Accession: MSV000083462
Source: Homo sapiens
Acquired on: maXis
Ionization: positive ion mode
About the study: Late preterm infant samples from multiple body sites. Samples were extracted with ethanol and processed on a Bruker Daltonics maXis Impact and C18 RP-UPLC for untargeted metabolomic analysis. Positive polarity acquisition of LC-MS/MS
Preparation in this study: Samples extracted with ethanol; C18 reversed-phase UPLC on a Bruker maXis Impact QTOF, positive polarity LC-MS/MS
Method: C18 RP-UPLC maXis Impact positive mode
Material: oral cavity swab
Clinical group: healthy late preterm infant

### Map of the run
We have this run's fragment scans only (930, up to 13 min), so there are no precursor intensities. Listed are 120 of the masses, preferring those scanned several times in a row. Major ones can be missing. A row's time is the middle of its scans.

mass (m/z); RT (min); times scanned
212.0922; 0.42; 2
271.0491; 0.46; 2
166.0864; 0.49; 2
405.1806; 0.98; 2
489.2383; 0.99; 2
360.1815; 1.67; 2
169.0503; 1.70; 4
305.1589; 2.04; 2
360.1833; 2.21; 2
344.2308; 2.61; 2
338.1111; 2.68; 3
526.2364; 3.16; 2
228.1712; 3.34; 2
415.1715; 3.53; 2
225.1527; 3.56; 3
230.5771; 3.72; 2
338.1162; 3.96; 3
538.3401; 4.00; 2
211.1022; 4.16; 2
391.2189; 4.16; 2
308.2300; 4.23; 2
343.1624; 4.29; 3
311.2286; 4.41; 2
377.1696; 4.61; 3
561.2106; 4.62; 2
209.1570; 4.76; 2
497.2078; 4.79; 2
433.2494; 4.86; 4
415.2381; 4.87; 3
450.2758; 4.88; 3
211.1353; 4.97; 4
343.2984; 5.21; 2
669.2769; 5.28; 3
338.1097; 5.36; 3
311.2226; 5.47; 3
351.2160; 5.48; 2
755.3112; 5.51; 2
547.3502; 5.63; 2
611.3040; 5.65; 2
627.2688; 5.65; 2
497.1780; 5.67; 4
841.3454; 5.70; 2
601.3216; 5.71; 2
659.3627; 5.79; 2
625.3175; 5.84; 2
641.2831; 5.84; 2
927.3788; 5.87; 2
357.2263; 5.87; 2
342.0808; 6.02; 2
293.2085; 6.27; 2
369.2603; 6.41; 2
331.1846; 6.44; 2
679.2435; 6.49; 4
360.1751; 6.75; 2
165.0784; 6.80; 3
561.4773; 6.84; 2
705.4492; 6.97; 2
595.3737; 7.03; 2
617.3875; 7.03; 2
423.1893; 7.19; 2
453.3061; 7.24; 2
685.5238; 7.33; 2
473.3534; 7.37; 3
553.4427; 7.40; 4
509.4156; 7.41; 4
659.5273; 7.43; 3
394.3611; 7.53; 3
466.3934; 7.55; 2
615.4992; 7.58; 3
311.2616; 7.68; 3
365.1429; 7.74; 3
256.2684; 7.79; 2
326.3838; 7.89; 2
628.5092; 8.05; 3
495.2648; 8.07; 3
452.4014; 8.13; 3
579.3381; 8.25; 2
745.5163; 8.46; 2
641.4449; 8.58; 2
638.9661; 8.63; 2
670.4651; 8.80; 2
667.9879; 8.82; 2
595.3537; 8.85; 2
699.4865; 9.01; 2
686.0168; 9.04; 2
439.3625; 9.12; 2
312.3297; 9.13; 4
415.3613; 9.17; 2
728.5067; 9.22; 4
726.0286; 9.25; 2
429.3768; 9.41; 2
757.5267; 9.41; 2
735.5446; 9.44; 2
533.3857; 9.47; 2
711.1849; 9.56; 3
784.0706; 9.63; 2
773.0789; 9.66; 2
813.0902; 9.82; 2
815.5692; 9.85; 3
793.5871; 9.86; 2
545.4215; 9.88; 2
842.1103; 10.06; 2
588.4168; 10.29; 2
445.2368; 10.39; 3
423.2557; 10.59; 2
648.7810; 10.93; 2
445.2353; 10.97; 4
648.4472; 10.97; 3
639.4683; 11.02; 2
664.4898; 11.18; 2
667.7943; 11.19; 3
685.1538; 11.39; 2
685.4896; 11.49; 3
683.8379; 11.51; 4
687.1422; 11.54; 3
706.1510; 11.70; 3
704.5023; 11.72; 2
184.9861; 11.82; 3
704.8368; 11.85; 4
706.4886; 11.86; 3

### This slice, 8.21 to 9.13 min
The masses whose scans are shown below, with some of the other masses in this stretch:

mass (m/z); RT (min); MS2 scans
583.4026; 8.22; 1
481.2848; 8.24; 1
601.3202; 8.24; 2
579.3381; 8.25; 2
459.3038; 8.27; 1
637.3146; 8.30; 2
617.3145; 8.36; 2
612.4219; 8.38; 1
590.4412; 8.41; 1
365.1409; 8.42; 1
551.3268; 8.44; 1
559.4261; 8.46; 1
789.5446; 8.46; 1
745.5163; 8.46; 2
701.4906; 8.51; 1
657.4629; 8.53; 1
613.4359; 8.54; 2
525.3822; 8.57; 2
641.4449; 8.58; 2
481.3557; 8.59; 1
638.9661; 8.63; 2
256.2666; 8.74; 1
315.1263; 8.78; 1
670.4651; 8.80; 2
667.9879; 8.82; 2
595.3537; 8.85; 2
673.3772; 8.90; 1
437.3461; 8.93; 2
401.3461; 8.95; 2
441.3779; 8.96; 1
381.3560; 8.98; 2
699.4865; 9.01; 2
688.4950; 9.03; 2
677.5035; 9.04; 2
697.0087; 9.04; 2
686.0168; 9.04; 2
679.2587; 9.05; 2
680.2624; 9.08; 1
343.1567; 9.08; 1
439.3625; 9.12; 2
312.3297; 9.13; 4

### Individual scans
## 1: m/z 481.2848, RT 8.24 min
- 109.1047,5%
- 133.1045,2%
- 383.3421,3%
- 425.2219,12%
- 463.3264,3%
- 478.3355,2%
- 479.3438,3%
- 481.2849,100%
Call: Best ion formula, uncertain: C32H37N2O2+. This scan alone may not settle the call.

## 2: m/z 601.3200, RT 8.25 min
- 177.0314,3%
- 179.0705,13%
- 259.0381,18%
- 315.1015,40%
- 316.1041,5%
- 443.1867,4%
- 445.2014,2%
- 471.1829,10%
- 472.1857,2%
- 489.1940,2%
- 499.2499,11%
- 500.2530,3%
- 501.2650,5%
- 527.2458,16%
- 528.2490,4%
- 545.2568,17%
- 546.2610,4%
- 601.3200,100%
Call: Best ion formula, uncertain: C28H51NaO10P+. This scan alone may not settle the call.

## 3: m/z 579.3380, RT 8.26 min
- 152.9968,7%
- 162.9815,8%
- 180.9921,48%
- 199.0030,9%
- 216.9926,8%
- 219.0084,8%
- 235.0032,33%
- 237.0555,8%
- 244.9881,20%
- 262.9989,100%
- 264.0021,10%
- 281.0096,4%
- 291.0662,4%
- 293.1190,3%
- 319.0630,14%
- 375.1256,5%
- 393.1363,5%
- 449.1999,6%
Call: Best ion formula, uncertain: C28H52O10P+. This scan alone may not settle the call.

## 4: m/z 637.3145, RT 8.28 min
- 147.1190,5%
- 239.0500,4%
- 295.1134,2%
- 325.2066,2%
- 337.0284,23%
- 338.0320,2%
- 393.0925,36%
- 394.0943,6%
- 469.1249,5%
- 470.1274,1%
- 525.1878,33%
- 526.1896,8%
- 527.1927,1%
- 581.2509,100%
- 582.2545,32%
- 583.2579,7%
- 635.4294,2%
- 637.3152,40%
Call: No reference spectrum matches. Formula candidates: C29H49O15+ 0.11. Precursor loses C4H8 to 581.2509.

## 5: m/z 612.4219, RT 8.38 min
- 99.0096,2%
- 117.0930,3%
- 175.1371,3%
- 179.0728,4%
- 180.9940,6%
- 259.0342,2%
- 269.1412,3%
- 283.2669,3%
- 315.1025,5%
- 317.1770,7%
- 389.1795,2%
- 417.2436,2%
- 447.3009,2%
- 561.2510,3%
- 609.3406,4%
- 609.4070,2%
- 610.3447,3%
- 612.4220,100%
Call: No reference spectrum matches. Formula: undetermined. By mass alone: 117.0930 C6H13O2+, 99.0096 C4H3O3+.

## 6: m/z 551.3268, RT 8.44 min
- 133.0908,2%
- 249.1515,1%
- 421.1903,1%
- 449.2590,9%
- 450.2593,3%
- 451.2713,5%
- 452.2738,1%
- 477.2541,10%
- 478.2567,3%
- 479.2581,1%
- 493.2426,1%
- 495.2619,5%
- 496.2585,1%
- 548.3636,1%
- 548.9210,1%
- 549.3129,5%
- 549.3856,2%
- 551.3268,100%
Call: Likely formula C33H43FN2O4 ([M+H]+, ion C33H44FN2O4+). This scan alone may not settle the call. Confidence 0.70.
Candidates for C33H43FN2O4 [M+H]+, with the chance of each: Cc1nc2c(cc(C3CCC(C)(C)CC3)n2C)c(-c2cc(F)c3c(c2C)CCCO3)c1C(OC(C)(C)C)C(=O)O (0.27) | something else (0.73)
Annotated peaks: 421.1903 = C25H26FN2O3+ loss of C8H18O | 450.2593 = C32H33FN+ | 451.2713 = C31H35N2O+ | 477.2541 = C29H34FN2O3+ loss of C4H10O | 495.2619 = C29H36FN2O4+ loss of C4H8 | 551.3268 = precursor

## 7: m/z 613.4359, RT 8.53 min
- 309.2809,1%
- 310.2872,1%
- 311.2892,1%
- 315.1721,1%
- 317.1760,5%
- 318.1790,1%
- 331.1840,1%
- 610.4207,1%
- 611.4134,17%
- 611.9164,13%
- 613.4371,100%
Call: Best ion formula, uncertain: C32H62NaO9+. Another ion of the same compound would help confirm this.

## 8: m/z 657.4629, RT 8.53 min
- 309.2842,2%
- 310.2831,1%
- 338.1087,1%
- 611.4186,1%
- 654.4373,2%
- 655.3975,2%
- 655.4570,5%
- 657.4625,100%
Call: Best ion formula, uncertain: C34H66NaO10+. This scan alone may not settle the call.

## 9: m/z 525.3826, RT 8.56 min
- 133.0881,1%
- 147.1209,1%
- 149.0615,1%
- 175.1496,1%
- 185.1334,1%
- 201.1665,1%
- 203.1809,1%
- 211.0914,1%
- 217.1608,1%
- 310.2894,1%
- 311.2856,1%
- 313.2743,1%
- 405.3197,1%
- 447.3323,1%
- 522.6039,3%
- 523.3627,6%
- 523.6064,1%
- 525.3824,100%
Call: Best ion formula, uncertain: C28H54NaO7+. This scan alone may not settle the call.

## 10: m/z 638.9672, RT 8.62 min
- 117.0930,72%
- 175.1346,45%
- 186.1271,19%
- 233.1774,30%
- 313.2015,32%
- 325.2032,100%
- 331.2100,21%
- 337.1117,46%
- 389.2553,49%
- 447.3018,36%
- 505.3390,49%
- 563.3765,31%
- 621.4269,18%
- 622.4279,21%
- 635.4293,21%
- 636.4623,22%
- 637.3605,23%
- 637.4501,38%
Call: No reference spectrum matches. Formula: undetermined. By mass alone: 117.0930 C6H13O2+.

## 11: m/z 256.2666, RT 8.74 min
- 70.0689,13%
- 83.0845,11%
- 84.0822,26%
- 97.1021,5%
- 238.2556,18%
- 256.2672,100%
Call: Best ion formula, uncertain: C16H34NO+. This scan alone may not settle the call. Confidence 0.85.
Annotated peaks: 83.0845 = C6H11+ loss of C10H23NO | 84.0822 = C5H10N+ loss of C11H24O | 97.1021 = C7H13+ loss of C9H21NO | 238.2556 = C16H32N+ loss of H2O | 256.2672 = precursor

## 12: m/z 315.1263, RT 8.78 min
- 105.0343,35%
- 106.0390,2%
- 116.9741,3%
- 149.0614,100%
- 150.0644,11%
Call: [M+H]+ of C18H18O5; probably Diethylene glycol dibenzoate, O=C(OCCOCCOC(=O)c1ccccc1)c1ccccc1 or a near isomer. Confidence 0.89.
Candidates for C18H18O5 [M+H]+, with the chance of each: Diethylene glycol dibenzoate, O=C(OCCOCCOC(=O)c1ccccc1)c1ccccc1 (0.45) | something else (0.55)
Annotated peaks: 105.0343 = C7H5O+ | 149.0614 = C9H9O2+ loss of C9H10O3

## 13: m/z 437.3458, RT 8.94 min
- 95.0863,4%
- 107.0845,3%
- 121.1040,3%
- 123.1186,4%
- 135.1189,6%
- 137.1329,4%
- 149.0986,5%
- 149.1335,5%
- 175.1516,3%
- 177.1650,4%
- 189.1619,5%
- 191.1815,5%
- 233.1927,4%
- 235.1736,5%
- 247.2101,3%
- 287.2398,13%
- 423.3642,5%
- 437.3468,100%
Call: The ion is C30H45O2+. Confidence 0.98. Likely class: Prenol lipids. This scan alone may not settle the call.
Candidates for C30H44O2 [M+H]+, with the chance of each: CC1CCC2(C)CCC3(C)C(=CC(=O)C4C5(C)C=CC(=O)C(C)(C)C5CCC43C)C2C1C (in silico) (0.05) | CC1(C)CCC2(C)CCC3(C)C(=CC(=O)C4C5(C)C=CC(=O)C(C)(C)C5CCC43C)C2C1 (in silico) (0.05) | something else (0.90)
Annotated peaks: 95.0863 = C7H11+ | 107.0845 = C8H11+ | 123.1186 = C9H15+ | 135.1189 = C10H15+ | 137.1329 = C10H17+ | 149.1335 = C11H17+ | 177.1650 = C13H21+ | 191.1815 = C14H23+ | 233.1927 = C16H25O+ | 287.2398 = C20H31O+ loss of C10H14O | 437.3468 = precursor

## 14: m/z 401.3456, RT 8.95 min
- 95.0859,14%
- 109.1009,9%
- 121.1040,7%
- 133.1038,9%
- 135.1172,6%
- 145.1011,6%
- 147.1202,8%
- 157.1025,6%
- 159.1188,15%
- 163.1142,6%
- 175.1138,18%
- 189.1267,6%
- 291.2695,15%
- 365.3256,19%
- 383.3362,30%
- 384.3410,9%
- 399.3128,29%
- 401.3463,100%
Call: Best ion formula, uncertain: C27H45O2+. Confidence 0.86.
Candidates for C27H44O2 [M+H]+, with the chance of each: alfacalcidol, C=C1C(=CC=C2CCCC3(C)C2CCC3C(C)CCCC(C)C)CC(O)CC1O (0.10) | 7-Oxocholesterol, CC(C)CCCC(C)C1CCC2C3C(=O)C=C4CC(O)CCC4(C)C3CCC12C (0.10) | something else (0.80)
Annotated peaks: 95.0859 = C7H11+ | 109.1009 = C8H13+ | 135.1172 = C10H15+ | 145.1011 = C11H13+ | 157.1025 = C12H13+ | 159.1188 = C12H15+ | 163.1142 = C11H15O+ | 175.1138 = C12H15O+ | 189.1267 = C13H17O+ | 291.2695 = C20H35O+ loss of C7H10O | 365.3256 = C27H41+ loss of 2 H2O | 383.3362 = C27H43O+ loss of H2O | 401.3463 = precursor

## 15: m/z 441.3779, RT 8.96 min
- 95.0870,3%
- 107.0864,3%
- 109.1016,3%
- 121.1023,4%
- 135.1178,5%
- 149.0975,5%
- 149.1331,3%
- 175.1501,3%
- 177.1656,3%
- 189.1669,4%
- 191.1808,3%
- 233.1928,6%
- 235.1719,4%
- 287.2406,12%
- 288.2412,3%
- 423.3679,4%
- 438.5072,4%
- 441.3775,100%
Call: [M+H]+ of C30H48O2, probably 11-oxo-alpha-amyrin, CC1CCC2(C)CCC3(C)C(=CC(=O)C4C5(C)CCC(O)C(C)(C)C5CCC43C)C2C1C. Confidence 0.72.
Candidates for C30H48O2 [M+H]+, with the chance of each: 11-oxo-alpha-amyrin, CC1CCC2(C)CCC3(C)C(=CC(=O)C4C5(C)CCC(O)C(C)(C)C5CCC43C)C2C1C (0.72) | 11-oxo-beta-amyrin, CC1(C)CCC2(C)CCC3(C)C(=CC(=O)C4C5(C)CCC(O)C(C)(C)C5CCC43C)C2C1 (0.16) | something else (0.12)
Annotated peaks: 95.0870 = C7H11+ | 107.0864 = C8H11+ | 109.1016 = C8H13+ | 121.1023 = C9H13+ | 135.1178 = C10H15+ | 149.0975 = C10H13O+ | 149.1331 = C11H17+ | 175.1501 = C13H19+ | 177.1656 = C13H21+ | 191.1808 = C14H23+ | 233.1928 = C16H25O+ | 235.1719 = C15H23O2+ | 287.2406 = C20H31O+ loss of C10H18O | 423.3679 = C30H47O+ loss of H2O | 441.3775 = precursor

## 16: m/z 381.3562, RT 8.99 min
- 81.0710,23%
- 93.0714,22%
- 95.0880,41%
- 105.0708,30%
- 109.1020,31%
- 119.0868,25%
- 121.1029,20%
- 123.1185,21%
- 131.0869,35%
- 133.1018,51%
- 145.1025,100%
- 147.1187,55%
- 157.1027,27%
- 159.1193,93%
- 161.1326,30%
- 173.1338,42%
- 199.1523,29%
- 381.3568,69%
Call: Likely formula C28H48O2 ([M+H-2H2O]+, ion C28H45+). Confidence 0.72.
Annotated peaks: 81.0710 = C6H9+ | 93.0714 = C7H9+ | 105.0708 = C8H9+ | 109.1020 = C8H13+ | 119.0868 = C9H11+ | 121.1029 = C9H13+ | 123.1185 = C9H15+ | 131.0869 = C10H11+ | 133.1018 = C10H13+ | 145.1025 = C11H13+ | 147.1187 = C11H15+ | 157.1027 = C12H13+ | 161.1326 = C12H17+ | 173.1338 = C13H17+ | 381.3568 = precursor

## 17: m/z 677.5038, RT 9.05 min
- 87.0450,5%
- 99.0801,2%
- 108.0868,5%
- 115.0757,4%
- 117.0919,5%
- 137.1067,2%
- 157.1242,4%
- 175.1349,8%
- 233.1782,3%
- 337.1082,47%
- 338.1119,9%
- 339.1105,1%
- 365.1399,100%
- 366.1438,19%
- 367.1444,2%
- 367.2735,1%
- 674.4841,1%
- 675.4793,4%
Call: Best ion formula, uncertain: C37H70N2NaO7+. This scan alone may not settle the call.

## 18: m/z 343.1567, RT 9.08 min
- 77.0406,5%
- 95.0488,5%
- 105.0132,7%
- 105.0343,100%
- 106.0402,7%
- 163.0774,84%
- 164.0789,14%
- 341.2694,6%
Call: Tentatively Di(propylene glycol) dibenzoate, CC(COCC(C)OC(=O)c1ccccc1)OC(=O)c1ccccc1 (C20H22O5, [M+H]+). Confidence 0.60.
Candidates for C20H22O5 [M+H]+, with the chance of each: Di(propylene glycol) dibenzoate, CC(COCC(C)OC(=O)c1ccccc1)OC(=O)c1ccccc1 (0.60) | 2-(2-benzoyloxypropoxy)propyl benzoate, CC(COC(=O)c1ccccc1)OCC(C)OC(=O)c1ccccc1 (0.11) | 3-(3-benzoyloxypropoxy)propyl benzoate, O=C(OCCCOCCCOC(=O)c1ccccc1)c1ccccc1 (0.10) | 2-(1-benzoyloxypropan-2-yloxy)propyl benzoate, CC(COC(=O)c1ccccc1)OC(C)COC(=O)c1ccccc1 (0.09) | something else (0.10)
Annotated peaks: 77.0406 = C6H5+ | 95.0488 = C6H7O+ | 105.0343 = C7H5O+ | 163.0774 = C10H11O2+ loss of C10H12O3

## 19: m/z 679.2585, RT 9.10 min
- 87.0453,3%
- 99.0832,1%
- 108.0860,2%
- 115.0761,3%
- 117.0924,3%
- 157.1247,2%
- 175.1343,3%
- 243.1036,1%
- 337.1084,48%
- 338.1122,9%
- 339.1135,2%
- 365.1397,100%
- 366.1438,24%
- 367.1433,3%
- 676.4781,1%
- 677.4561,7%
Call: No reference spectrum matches. Formula candidates: C33H43O15+ 0.32; C31H44NaO15+ 0.12.

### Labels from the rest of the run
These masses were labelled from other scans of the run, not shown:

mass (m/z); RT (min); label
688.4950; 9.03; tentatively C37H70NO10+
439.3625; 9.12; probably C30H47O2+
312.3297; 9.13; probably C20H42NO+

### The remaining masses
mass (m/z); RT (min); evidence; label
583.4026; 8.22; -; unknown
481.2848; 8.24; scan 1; tentatively C32H37N2O2+
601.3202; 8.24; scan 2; tentatively C28H51NaO10P+
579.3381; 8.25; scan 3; tentatively C28H52O10P+
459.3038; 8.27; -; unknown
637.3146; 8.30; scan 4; unknown
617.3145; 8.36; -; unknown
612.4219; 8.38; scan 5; unknown
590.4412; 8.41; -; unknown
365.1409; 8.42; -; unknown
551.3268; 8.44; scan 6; probably C33H43FN2O4 [M+H]+
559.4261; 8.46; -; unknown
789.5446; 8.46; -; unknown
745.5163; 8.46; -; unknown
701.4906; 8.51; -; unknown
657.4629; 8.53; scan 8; tentatively C34H66NaO10+
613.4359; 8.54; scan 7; tentatively C32H62NaO9+
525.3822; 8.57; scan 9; tentatively C28H54NaO7+
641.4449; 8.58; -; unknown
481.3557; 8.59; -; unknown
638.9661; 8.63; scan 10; unknown
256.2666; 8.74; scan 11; tentatively C16H34NO+
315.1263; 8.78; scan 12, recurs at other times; likely Diethylene glycol dibenzoate or an isomer, C18H18O5 [M+H]+, usually a lab contaminant (perhaps background, or a peak's tail)
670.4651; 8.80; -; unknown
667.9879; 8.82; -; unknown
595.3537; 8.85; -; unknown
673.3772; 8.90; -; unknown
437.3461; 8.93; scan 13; probably C30H45O2+
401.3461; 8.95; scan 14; tentatively C27H45O2+
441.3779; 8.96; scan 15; likely 11-oxo-alpha-amyrin, C30H48O2 [M+H]+
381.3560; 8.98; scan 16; probably C28H48O2 [M+H-2H2O]+
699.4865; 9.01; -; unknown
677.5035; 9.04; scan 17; tentatively C37H70N2NaO7+
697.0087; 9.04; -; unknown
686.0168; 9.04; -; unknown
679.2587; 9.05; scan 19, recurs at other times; unknown (perhaps background, or a peak's tail)
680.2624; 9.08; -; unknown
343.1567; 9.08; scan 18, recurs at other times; tentatively Di(propylene glycol) dibenzoate, C20H22O5 [M+H]+, usually a lab contaminant (perhaps background, or a peak's tail)